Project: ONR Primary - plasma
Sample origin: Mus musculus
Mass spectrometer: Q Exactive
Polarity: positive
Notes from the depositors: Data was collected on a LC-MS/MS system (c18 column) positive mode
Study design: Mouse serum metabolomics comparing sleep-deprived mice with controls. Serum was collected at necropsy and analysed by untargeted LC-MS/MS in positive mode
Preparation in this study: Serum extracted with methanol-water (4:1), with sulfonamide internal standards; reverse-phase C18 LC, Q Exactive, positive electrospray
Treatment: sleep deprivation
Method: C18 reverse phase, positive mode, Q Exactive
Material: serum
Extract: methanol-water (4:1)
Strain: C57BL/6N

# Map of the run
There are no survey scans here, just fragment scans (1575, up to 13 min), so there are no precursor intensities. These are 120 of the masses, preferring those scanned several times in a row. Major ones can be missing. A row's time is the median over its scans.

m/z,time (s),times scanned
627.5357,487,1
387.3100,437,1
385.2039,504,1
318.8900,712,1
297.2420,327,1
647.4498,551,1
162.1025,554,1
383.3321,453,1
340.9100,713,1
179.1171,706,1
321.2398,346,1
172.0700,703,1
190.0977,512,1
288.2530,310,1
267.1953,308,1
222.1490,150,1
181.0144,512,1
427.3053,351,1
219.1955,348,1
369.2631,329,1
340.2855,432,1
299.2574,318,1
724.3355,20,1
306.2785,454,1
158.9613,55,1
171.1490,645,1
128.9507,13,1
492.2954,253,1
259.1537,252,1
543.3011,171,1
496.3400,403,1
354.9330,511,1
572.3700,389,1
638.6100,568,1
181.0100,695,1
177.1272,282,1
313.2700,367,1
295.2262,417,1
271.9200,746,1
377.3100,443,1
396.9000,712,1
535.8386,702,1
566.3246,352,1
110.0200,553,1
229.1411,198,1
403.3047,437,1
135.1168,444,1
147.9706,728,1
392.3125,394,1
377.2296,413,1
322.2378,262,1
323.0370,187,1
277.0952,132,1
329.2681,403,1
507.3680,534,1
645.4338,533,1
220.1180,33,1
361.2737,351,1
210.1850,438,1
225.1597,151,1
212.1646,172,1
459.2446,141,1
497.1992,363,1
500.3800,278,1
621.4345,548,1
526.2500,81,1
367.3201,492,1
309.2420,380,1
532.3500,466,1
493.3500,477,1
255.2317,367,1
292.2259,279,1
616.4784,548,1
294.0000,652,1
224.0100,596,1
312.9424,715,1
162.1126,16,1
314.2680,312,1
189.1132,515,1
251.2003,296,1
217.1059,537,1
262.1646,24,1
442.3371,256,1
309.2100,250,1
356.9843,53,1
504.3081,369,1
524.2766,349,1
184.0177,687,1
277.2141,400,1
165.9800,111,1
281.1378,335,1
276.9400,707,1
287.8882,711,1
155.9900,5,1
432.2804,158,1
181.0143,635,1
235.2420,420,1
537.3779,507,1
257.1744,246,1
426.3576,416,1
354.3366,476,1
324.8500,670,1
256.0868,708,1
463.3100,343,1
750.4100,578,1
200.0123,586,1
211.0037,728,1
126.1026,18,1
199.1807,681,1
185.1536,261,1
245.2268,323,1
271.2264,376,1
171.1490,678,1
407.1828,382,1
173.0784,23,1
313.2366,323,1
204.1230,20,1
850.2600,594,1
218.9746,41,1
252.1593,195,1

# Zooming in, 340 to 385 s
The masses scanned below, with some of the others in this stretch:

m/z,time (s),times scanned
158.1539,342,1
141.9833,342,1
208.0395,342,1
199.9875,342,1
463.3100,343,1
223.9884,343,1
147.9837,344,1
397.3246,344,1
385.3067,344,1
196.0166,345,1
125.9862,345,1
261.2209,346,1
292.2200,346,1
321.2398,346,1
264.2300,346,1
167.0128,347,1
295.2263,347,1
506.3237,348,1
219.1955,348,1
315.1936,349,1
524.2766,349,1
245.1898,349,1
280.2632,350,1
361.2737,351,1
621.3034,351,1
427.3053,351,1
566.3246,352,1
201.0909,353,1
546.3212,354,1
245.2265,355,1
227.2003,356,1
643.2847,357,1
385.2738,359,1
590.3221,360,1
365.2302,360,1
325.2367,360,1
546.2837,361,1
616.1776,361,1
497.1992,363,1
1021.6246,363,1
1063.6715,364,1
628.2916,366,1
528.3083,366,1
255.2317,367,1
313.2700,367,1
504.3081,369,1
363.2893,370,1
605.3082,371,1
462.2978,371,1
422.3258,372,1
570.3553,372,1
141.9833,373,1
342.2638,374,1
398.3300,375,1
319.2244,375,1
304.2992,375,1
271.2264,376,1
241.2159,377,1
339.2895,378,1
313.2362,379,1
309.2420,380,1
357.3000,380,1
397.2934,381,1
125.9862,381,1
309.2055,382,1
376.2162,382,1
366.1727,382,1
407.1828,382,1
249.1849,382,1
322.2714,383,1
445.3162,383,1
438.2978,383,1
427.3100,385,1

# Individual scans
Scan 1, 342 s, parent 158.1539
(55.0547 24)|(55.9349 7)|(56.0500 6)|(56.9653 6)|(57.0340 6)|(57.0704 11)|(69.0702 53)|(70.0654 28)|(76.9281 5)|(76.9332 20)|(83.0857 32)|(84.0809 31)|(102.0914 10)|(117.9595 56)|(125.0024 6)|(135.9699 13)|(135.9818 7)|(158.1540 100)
Likely formula C9H19NO ([M+H]+, ion C9H20NO+). Confidence 0.77.
Peaks: m/z 158.1540 C9H20NO+ (precursor); m/z 102.0914 C5H12NO+ (C4H8 lost); m/z 84.0809 C5H10N+ (C4H10O lost); m/z 83.0857 C6H11+ (C3H9NO lost); m/z 70.0654 C4H8N+ (C5H12O lost); m/z 69.0702 C5H9+ (C4H11NO lost); m/z 57.0704 C4H9+; m/z 57.0340 C3H5O+; m/z 56.0500 C3H6N+; m/z 55.0547 C4H7+

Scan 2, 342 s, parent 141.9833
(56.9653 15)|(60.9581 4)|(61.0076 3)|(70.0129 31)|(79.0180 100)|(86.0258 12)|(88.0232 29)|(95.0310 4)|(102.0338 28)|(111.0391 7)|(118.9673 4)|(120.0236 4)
Low-mass fragments fit 79.0180 C5H3O+.

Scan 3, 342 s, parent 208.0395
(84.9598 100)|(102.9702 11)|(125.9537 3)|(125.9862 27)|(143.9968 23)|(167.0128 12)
Probably not a sample metabolite as such: calcium adduct ion, CaC7H10N3O2+. Confidence 0.60.

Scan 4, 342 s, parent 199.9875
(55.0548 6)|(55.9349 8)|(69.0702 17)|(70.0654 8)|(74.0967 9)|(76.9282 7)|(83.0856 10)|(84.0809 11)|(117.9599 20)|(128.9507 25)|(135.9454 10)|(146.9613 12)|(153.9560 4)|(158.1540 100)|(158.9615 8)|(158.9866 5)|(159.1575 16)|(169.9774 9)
Likely inorganic or metal-containing ion. Confidence 0.80.

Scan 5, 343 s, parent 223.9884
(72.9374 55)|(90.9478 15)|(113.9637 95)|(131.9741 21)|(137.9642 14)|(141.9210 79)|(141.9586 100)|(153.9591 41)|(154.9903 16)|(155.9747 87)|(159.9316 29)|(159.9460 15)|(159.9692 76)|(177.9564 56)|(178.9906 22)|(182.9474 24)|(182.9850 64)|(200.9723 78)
Likely inorganic or metal-containing ion. Confidence 0.80.

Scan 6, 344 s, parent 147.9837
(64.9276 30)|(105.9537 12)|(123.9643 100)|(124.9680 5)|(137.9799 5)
Likely inorganic or metal-containing ion. Confidence 0.80.

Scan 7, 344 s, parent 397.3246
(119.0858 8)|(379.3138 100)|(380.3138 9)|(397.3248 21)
Ranked ion formulas (unconfirmed): C23H45N2OS+, score 0.21. Losses from the precursor: H2O to 379.3138. Low-mass fragments fit 119.0858 C9H11+.

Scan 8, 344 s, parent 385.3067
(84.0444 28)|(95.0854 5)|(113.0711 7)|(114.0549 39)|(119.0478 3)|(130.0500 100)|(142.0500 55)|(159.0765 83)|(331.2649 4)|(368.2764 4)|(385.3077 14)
Likely formula C21H40N2O4 ([M+H]+, ion C21H41N2O4+). Confidence 0.74. Class: Carboxylic acids and derivatives.
Peaks: m/z 385.3077 C21H41N2O4+ (precursor); m/z 159.0765 C6H11N2O3+; m/z 142.0500 C6H8NO3+; m/z 130.0500 C5H8NO3+; m/z 114.0549 C5H8NO2+; m/z 113.0711 C5H9N2O+; m/z 95.0854 C7H11+; m/z 84.0444 C4H6NO+
Possible structures for C21H40N2O4 [M+H]+ (probability): CCCCCCCCCCCCCC(=O)CCNC(CCC(N)=O)C(=O)O (in silico) (0.14); other (0.86)

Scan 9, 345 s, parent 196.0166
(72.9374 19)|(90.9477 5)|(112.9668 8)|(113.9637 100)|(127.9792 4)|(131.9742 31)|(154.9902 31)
Likely inorganic or metal-containing ion. Confidence 0.80.

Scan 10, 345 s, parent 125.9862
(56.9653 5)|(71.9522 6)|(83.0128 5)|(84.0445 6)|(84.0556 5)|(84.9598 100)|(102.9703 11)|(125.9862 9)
Probably not a sample metabolite as such: calcium adduct ion, CaC3H4NO2+. Confidence 0.65.

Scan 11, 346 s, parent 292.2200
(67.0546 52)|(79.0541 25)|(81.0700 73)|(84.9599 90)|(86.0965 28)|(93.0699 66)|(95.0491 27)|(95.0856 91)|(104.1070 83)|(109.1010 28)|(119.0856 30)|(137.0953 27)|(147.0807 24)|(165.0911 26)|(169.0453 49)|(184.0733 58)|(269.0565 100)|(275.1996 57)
Low-mass fragments fit 86.0965 C5H12N+, 81.0700 C6H9+, 79.0541 C6H7+, 67.0546 C5H7+.

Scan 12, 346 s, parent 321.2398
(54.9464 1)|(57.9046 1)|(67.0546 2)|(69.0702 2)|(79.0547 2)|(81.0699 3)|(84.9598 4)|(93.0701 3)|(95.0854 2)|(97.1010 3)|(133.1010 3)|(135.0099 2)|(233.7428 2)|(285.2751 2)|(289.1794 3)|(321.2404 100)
Ion formula probably C18H34NaO3+. A better scan would help confirm this. Confidence 0.83.
Peaks: m/z 321.2404 C18H34NaO3+ (precursor); m/z 133.1010 C10H13+; m/z 97.1010 C7H13+; m/z 95.0854 C7H11+; m/z 93.0701 C7H9+; m/z 81.0699 C6H9+; m/z 79.0547 C6H7+; m/z 69.0702 C5H9+; m/z 67.0546 C5H7+
Possible structures for C18H34O3 [M+Na]+ (probability): FA 18:1+1O, CCCCCCCCC1OC1CCCCCCCC(=O)O (0.38); 12-Oxooctadecanoic acid, CCCCCCC(=O)CCCCCCCCCCC(=O)O (0.05); 10-Oxooctadecanoic acid, CCCCCCCCC(=O)CCCCCCCCC(=O)O (0.03); other (0.54)

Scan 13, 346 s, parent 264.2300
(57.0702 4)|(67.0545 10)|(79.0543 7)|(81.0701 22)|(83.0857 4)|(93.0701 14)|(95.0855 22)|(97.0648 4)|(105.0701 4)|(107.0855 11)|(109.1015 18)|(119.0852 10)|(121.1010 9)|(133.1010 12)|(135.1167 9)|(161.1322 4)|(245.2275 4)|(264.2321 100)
Ion formula probably C17H30NO+. Confidence 0.80.
Peaks: m/z 264.2321 C17H30NO+ (precursor); m/z 161.1322 C12H17+; m/z 135.1167 C10H15+; m/z 133.1010 C10H13+; m/z 121.1010 C9H13+; m/z 119.0852 C9H11+; m/z 109.1015 C8H13+; m/z 107.0855 C8H11+; m/z 105.0701 C8H9+; m/z 97.0648 C6H9O+; m/z 95.0855 C7H11+; m/z 93.0701 C7H9+; m/z 83.0857 C6H11+; m/z 81.0701 C6H9+; m/z 79.0543 C6H7+; m/z 67.0545 C5H7+; m/z 57.0702 C4H9+

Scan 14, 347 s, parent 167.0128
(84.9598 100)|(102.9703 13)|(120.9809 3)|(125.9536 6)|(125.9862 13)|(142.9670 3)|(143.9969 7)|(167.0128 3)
Likely inorganic or metal-containing ion. Confidence 0.80.

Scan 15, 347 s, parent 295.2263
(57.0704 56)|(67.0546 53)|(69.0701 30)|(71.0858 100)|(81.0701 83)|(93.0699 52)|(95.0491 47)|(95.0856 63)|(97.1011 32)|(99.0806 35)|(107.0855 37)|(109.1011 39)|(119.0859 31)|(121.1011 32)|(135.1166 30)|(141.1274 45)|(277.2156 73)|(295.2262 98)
Likely formula C18H30O3 ([M+H]+, ion C18H31O3+). Confidence 0.95. Class: Fatty Acyls.
Peaks: m/z 295.2262 C18H31O3+ (precursor); m/z 277.2156 C18H29O2+ (H2O lost); m/z 141.1274 C9H17O+; m/z 135.1166 C10H15+; m/z 121.1011 C9H13+; m/z 119.0859 C9H11+; m/z 109.1011 C8H13+; m/z 107.0855 C8H11+; m/z 99.0806 C6H11O+; m/z 97.1011 C7H13+; m/z 95.0856 C7H11+; m/z 95.0491 C6H7O+; m/z 93.0699 C7H9+; m/z 81.0701 C6H9+; m/z 71.0858 C5H11+; m/z 69.0701 C5H9+; m/z 67.0546 C5H7+; m/z 57.0704 C4H9+

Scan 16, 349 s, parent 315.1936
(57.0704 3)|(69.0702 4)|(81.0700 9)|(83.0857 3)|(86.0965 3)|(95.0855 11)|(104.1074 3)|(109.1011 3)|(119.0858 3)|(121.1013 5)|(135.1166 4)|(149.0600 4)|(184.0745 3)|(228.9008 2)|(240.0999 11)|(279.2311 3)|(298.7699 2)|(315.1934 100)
Low-mass fragments fit 135.1166 C10H15+, 121.1013 C9H13+, 119.0858 C9H11+, 109.1011 C8H13+, 104.1074 C5H14NO+, 95.0855 C7H11+, 86.0965 C5H12N+, 83.0857 C6H11+, 81.0700 C6H9+, 69.0702 C5H9+, 57.0704 C4H9+. Often a marker: 104.1074 (choline); isomers are possible.

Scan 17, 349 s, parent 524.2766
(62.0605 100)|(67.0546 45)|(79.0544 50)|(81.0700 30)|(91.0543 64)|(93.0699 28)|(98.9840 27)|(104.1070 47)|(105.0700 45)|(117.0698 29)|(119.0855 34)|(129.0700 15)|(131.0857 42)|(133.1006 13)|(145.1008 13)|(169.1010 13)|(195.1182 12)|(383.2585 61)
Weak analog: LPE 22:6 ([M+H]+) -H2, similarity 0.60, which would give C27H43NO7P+. Ranked ion formulas (unconfirmed): C27H43NO7P+, score 0.78. The first would be C27H42NO7P as [M+H]+. Under C27H43NO7P+: peaks explained: 383.2585 C25H35O3+, 169.1010 C13H13+, 145.1008 C11H13+, 133.1006 C10H13+, 131.0857 C10H11+, 129.0700 C10H9+, 119.0855 C9H11+, 117.0698 C9H9+, 105.0700 C8H9+, 104.1070 C5H14NO+, 98.9840 H4O4P+, 93.0699 C7H9+, 91.0543 C7H7+, 81.0700 C6H9+, 79.0544 C6H7+, 67.0546 C5H7+, 62.0605 C2H8NO+. Losses from the precursor: C2H8NO4P to 383.2585.

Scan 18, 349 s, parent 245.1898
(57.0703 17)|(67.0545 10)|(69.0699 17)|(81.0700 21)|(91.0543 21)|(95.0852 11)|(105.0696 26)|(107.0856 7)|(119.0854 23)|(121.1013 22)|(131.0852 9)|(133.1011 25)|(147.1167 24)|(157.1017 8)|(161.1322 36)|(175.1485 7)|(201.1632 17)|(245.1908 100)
Ion formula C17H25O+; adduct and structure open. Confidence 1.00.
Peaks: m/z 245.1908 C17H25O+ (precursor); m/z 201.1632 C15H21+ (C2H4O lost); m/z 175.1485 C13H19+ (C4H6O lost); m/z 161.1322 C12H17+ (C5H8O lost); m/z 157.1017 C12H13+ (C5H12O lost); m/z 147.1167 C11H15+ (C6H10O lost); m/z 133.1011 C10H13+; m/z 131.0852 C10H11+; m/z 121.1013 C9H13+; m/z 119.0854 C9H11+; m/z 107.0856 C8H11+; m/z 105.0696 C8H9+; m/z 95.0852 C7H11+; m/z 91.0543 C7H7+; m/z 81.0700 C6H9+; m/z 69.0699 C5H9+; m/z 67.0545 C5H7+; m/z 57.0703 C4H9+

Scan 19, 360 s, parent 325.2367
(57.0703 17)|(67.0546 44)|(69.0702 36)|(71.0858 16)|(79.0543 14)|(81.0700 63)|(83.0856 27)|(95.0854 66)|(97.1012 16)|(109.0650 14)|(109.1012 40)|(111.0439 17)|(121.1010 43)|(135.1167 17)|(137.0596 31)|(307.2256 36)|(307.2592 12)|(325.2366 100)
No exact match. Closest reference: 8-hydroxy-8-(3-octyloxiran-2-yl)octanoic acid, CCCCCCCCC1OC1C(O)CCCCCCC(=O)O ([M+H-2H2O]+ 279.2319), shifted by +46.0055 (+CH2O2). (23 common, 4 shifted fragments) Ion formula C19H33O4+. The formula is firmer than the structure.
Peaks: m/z 325.2366 C19H33O4+ (precursor); m/z 307.2256 C19H31O3+ (H2O lost); m/z 137.0596 C8H9O2+; m/z 135.1167 C10H15+; m/z 121.1010 C9H13+; m/z 109.1012 C8H13+; m/z 109.0650 C7H9O+; m/z 97.1012 C7H13+; m/z 95.0854 C7H11+; m/z 83.0856 C6H11+; m/z 81.0700 C6H9+; m/z 79.0543 C6H7+; m/z 71.0858 C5H11+; m/z 69.0702 C5H9+; m/z 67.0546 C5H7+; m/z 57.0703 C4H9+

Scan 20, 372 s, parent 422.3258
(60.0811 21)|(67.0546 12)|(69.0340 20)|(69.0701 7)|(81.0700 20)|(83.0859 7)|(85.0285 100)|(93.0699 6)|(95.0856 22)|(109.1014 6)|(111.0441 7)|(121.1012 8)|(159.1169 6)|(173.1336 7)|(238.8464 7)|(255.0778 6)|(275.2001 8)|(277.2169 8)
Ion formula C25H44NO4+; adduct and structure open. Confidence 1.00. Class: Fatty Acyls.
Peaks: m/z 277.2169 C18H29O2+; m/z 275.2001 C18H27O2+; m/z 159.1169 C12H15+; m/z 121.1012 C9H13+; m/z 111.0441 C6H7O2+; m/z 109.1014 C8H13+; m/z 95.0856 C7H11+; m/z 93.0699 C7H9+; m/z 85.0285 C4H5O2+; m/z 83.0859 C6H11+; m/z 81.0700 C6H9+; m/z 69.0701 C5H9+; m/z 69.0340 C4H5O+; m/z 67.0546 C5H7+; m/z 60.0811 C3H10N+

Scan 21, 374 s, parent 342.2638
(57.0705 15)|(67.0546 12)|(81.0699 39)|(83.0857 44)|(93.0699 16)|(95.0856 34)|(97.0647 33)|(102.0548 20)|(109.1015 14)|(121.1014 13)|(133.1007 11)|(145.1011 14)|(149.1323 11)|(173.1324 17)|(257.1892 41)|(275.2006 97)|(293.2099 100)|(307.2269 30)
Ion formula C19H36NO4+; adduct and structure open. Confidence 1.00.
Peaks: m/z 307.2269 C19H31O3+ (H2O + NH3 lost); m/z 293.2099 C18H29O3+; m/z 275.2006 C18H27O2+; m/z 257.1892 C18H25O+; m/z 173.1324 C13H17+; m/z 149.1323 C11H17+; m/z 145.1011 C11H13+; m/z 133.1007 C10H13+; m/z 121.1014 C9H13+; m/z 109.1015 C8H13+; m/z 97.0647 C6H9O+; m/z 95.0856 C7H11+; m/z 93.0699 C7H9+; m/z 83.0857 C6H11+; m/z 81.0699 C6H9+; m/z 67.0546 C5H7+; m/z 57.0705 C4H9+

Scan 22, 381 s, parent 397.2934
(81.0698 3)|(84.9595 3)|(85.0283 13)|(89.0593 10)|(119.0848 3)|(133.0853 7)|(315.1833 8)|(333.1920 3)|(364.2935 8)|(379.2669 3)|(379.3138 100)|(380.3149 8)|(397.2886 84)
Low-mass fragments fit 89.0593 C4H9O2+, 85.0283 C4H5O2+.

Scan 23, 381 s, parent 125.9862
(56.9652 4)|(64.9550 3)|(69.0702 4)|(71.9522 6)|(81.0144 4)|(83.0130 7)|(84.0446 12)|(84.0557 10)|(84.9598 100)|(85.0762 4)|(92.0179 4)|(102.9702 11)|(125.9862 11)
Probably not a sample metabolite as such: calcium adduct ion, CaC3H4NO2+. Confidence 0.65.

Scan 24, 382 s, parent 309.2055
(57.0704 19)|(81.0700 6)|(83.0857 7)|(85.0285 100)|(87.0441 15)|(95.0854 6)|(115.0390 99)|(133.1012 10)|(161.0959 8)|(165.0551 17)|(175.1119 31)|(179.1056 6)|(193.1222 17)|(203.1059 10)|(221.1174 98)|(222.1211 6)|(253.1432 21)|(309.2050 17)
Likely formula C18H28O4 ([M+H]+, ion C18H29O4+). Confidence 0.83.
Peaks: m/z 309.2050 C18H29O4+ (precursor); m/z 253.1432 C14H21O4+ (C4H8 lost); m/z 221.1174 C13H17O3+ (C5H12O lost); m/z 193.1222 C12H17O2+; m/z 175.1119 C12H15O+; m/z 165.0551 C9H9O3+; m/z 161.0959 C11H13O+; m/z 133.1012 C10H13+; m/z 115.0390 C5H7O3+; m/z 95.0854 C7H11+; m/z 87.0441 C4H7O2+; m/z 85.0285 C4H5O2+; m/z 83.0857 C6H11+; m/z 81.0700 C6H9+; m/z 57.0704 C4H9+

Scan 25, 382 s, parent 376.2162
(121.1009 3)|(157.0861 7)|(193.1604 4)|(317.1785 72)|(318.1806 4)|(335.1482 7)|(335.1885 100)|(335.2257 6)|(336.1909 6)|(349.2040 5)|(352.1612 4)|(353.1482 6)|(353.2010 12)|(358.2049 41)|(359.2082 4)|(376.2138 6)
Ranked ion formulas (unconfirmed): C18H34NO5S+, score 0.15. Losses from the precursor: H2O to 358.2049. Low-mass fragments fit 157.0861 C8H13O3+.

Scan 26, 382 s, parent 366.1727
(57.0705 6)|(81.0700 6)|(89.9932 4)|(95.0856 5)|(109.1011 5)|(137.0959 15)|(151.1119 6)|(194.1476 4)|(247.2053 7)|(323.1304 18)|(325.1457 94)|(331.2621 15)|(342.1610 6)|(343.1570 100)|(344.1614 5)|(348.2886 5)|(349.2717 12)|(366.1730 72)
Low-mass fragments fit 151.1119 C10H15O+, 109.1011 C8H13+, 95.0856 C7H11+, 81.0700 C6H9+, 57.0705 C4H9+.

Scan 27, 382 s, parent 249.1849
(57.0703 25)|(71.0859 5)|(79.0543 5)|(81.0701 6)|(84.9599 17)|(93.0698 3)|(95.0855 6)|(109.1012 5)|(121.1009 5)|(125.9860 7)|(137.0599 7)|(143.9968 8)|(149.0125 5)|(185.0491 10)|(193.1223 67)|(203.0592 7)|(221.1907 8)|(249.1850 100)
Likely formula C16H24O2 ([M+H]+, ion C16H25O2+). Confidence 0.87.
Peaks: m/z 249.1850 C16H25O2+ (precursor); m/z 221.1907 C15H25O+ (CO lost); m/z 193.1223 C12H17O2+ (C4H8 lost); m/z 137.0599 C8H9O2+; m/z 121.1009 C9H13+; m/z 109.1012 C8H13+; m/z 95.0855 C7H11+; m/z 93.0698 C7H9+; m/z 81.0701 C6H9+; m/z 79.0543 C6H7+; m/z 71.0859 C5H11+; m/z 57.0703 C4H9+
Possible structures for C16H24O2 [M+H]+ (probability): 3',5'-Bis(tert-butyl)-4'-hydroxyacetophenone, CC(=O)c1cc(C(C)(C)C)c(O)c(C(C)(C)C)c1 (0.47); other (0.53)

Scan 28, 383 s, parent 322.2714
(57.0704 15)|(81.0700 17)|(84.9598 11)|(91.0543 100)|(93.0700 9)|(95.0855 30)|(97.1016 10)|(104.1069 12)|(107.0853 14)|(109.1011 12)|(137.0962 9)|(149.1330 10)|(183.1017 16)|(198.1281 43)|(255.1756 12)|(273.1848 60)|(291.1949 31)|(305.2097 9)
Likely formula C18H37NO2 ([M+Na]+, ion C18H37NNaO2+). This ion alone may not settle the call. Confidence 0.88.
Peaks: m/z 149.1330 C11H17+; m/z 137.0962 C9H13O+; m/z 109.1011 C8H13+; m/z 107.0853 C8H11+; m/z 104.1069 C5H14NO+; m/z 97.1016 C7H13+; m/z 95.0855 C7H11+; m/z 93.0700 C7H9+; m/z 91.0543 C7H7+; m/z 81.0700 C6H9+; m/z 57.0704 C4H9+

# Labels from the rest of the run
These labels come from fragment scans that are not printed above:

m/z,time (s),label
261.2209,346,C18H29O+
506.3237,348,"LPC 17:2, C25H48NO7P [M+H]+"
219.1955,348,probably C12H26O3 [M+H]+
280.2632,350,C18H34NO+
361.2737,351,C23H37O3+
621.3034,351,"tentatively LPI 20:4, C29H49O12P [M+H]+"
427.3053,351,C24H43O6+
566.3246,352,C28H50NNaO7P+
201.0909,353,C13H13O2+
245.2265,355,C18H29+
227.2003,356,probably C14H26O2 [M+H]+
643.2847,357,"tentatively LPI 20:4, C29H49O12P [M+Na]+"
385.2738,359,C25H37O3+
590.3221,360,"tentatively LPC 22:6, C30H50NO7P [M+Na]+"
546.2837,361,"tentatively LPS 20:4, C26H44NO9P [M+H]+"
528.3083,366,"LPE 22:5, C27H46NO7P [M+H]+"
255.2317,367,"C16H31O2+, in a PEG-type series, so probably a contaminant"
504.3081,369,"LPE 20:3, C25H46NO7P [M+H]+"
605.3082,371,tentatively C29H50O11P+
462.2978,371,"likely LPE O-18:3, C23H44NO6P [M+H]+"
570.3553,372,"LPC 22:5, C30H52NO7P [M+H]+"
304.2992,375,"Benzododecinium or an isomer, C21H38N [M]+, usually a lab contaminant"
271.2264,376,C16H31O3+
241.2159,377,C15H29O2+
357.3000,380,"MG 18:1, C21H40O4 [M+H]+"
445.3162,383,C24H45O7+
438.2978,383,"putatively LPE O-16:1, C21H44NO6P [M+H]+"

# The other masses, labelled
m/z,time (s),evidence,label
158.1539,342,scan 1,probably C9H19NO [M+H]+
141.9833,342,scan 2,unlabelled
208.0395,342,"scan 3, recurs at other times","probably a calcium adduct ion (perhaps background, or a peak's tail)"
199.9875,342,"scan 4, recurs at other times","probably an inorganic or metal-containing ion (perhaps background, or a peak's tail)"
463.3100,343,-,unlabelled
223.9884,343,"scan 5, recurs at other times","probably an inorganic or metal-containing ion (perhaps background, or a peak's tail)"
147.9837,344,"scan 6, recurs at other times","probably an inorganic or metal-containing ion (perhaps background, or a peak's tail)"
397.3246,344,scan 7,unlabelled
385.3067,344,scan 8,probably C21H40N2O4 [M+H]+
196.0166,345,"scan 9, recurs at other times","probably an inorganic or metal-containing ion (perhaps background, or a peak's tail)"
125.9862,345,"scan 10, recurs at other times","probably a calcium adduct ion (perhaps background, or a peak's tail)"
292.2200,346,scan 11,unlabelled
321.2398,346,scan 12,tentatively C18H34NaO3+
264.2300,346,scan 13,tentatively C17H30NO+
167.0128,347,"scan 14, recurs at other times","probably an inorganic or metal-containing ion (perhaps background, or a peak's tail)"
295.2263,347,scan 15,probably C18H30O3 [M+H]+
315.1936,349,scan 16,unlabelled
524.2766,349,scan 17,unlabelled
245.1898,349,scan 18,C17H25O+
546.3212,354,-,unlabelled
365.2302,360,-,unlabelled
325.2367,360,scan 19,C19H33O4+
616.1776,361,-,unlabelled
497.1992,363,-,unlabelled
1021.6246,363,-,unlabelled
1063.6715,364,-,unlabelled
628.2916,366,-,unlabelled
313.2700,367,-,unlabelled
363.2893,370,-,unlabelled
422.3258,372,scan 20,C25H44NO4+
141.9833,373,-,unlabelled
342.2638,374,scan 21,C19H36NO4+
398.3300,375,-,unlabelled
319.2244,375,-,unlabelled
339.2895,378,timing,probably [M+H-H2O]+ of the molecule that gives 357.3000 (MG 18:1)
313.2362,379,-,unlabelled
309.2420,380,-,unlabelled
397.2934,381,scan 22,unlabelled
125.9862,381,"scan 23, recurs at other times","probably a calcium adduct ion (perhaps background, or a peak's tail)"
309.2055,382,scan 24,probably C18H28O4 [M+H]+
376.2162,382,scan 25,unlabelled
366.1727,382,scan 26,unlabelled
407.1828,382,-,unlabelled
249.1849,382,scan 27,probably C16H24O2 [M+H]+
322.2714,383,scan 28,probably C18H37NO2 [M+Na]+
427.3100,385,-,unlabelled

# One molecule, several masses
- At 380 s, 2 masses probably come from one molecule, MG 18:1 (C21H40O4): 357.3000 [M+H]+ and 339.2895 [M+H-H2O]+.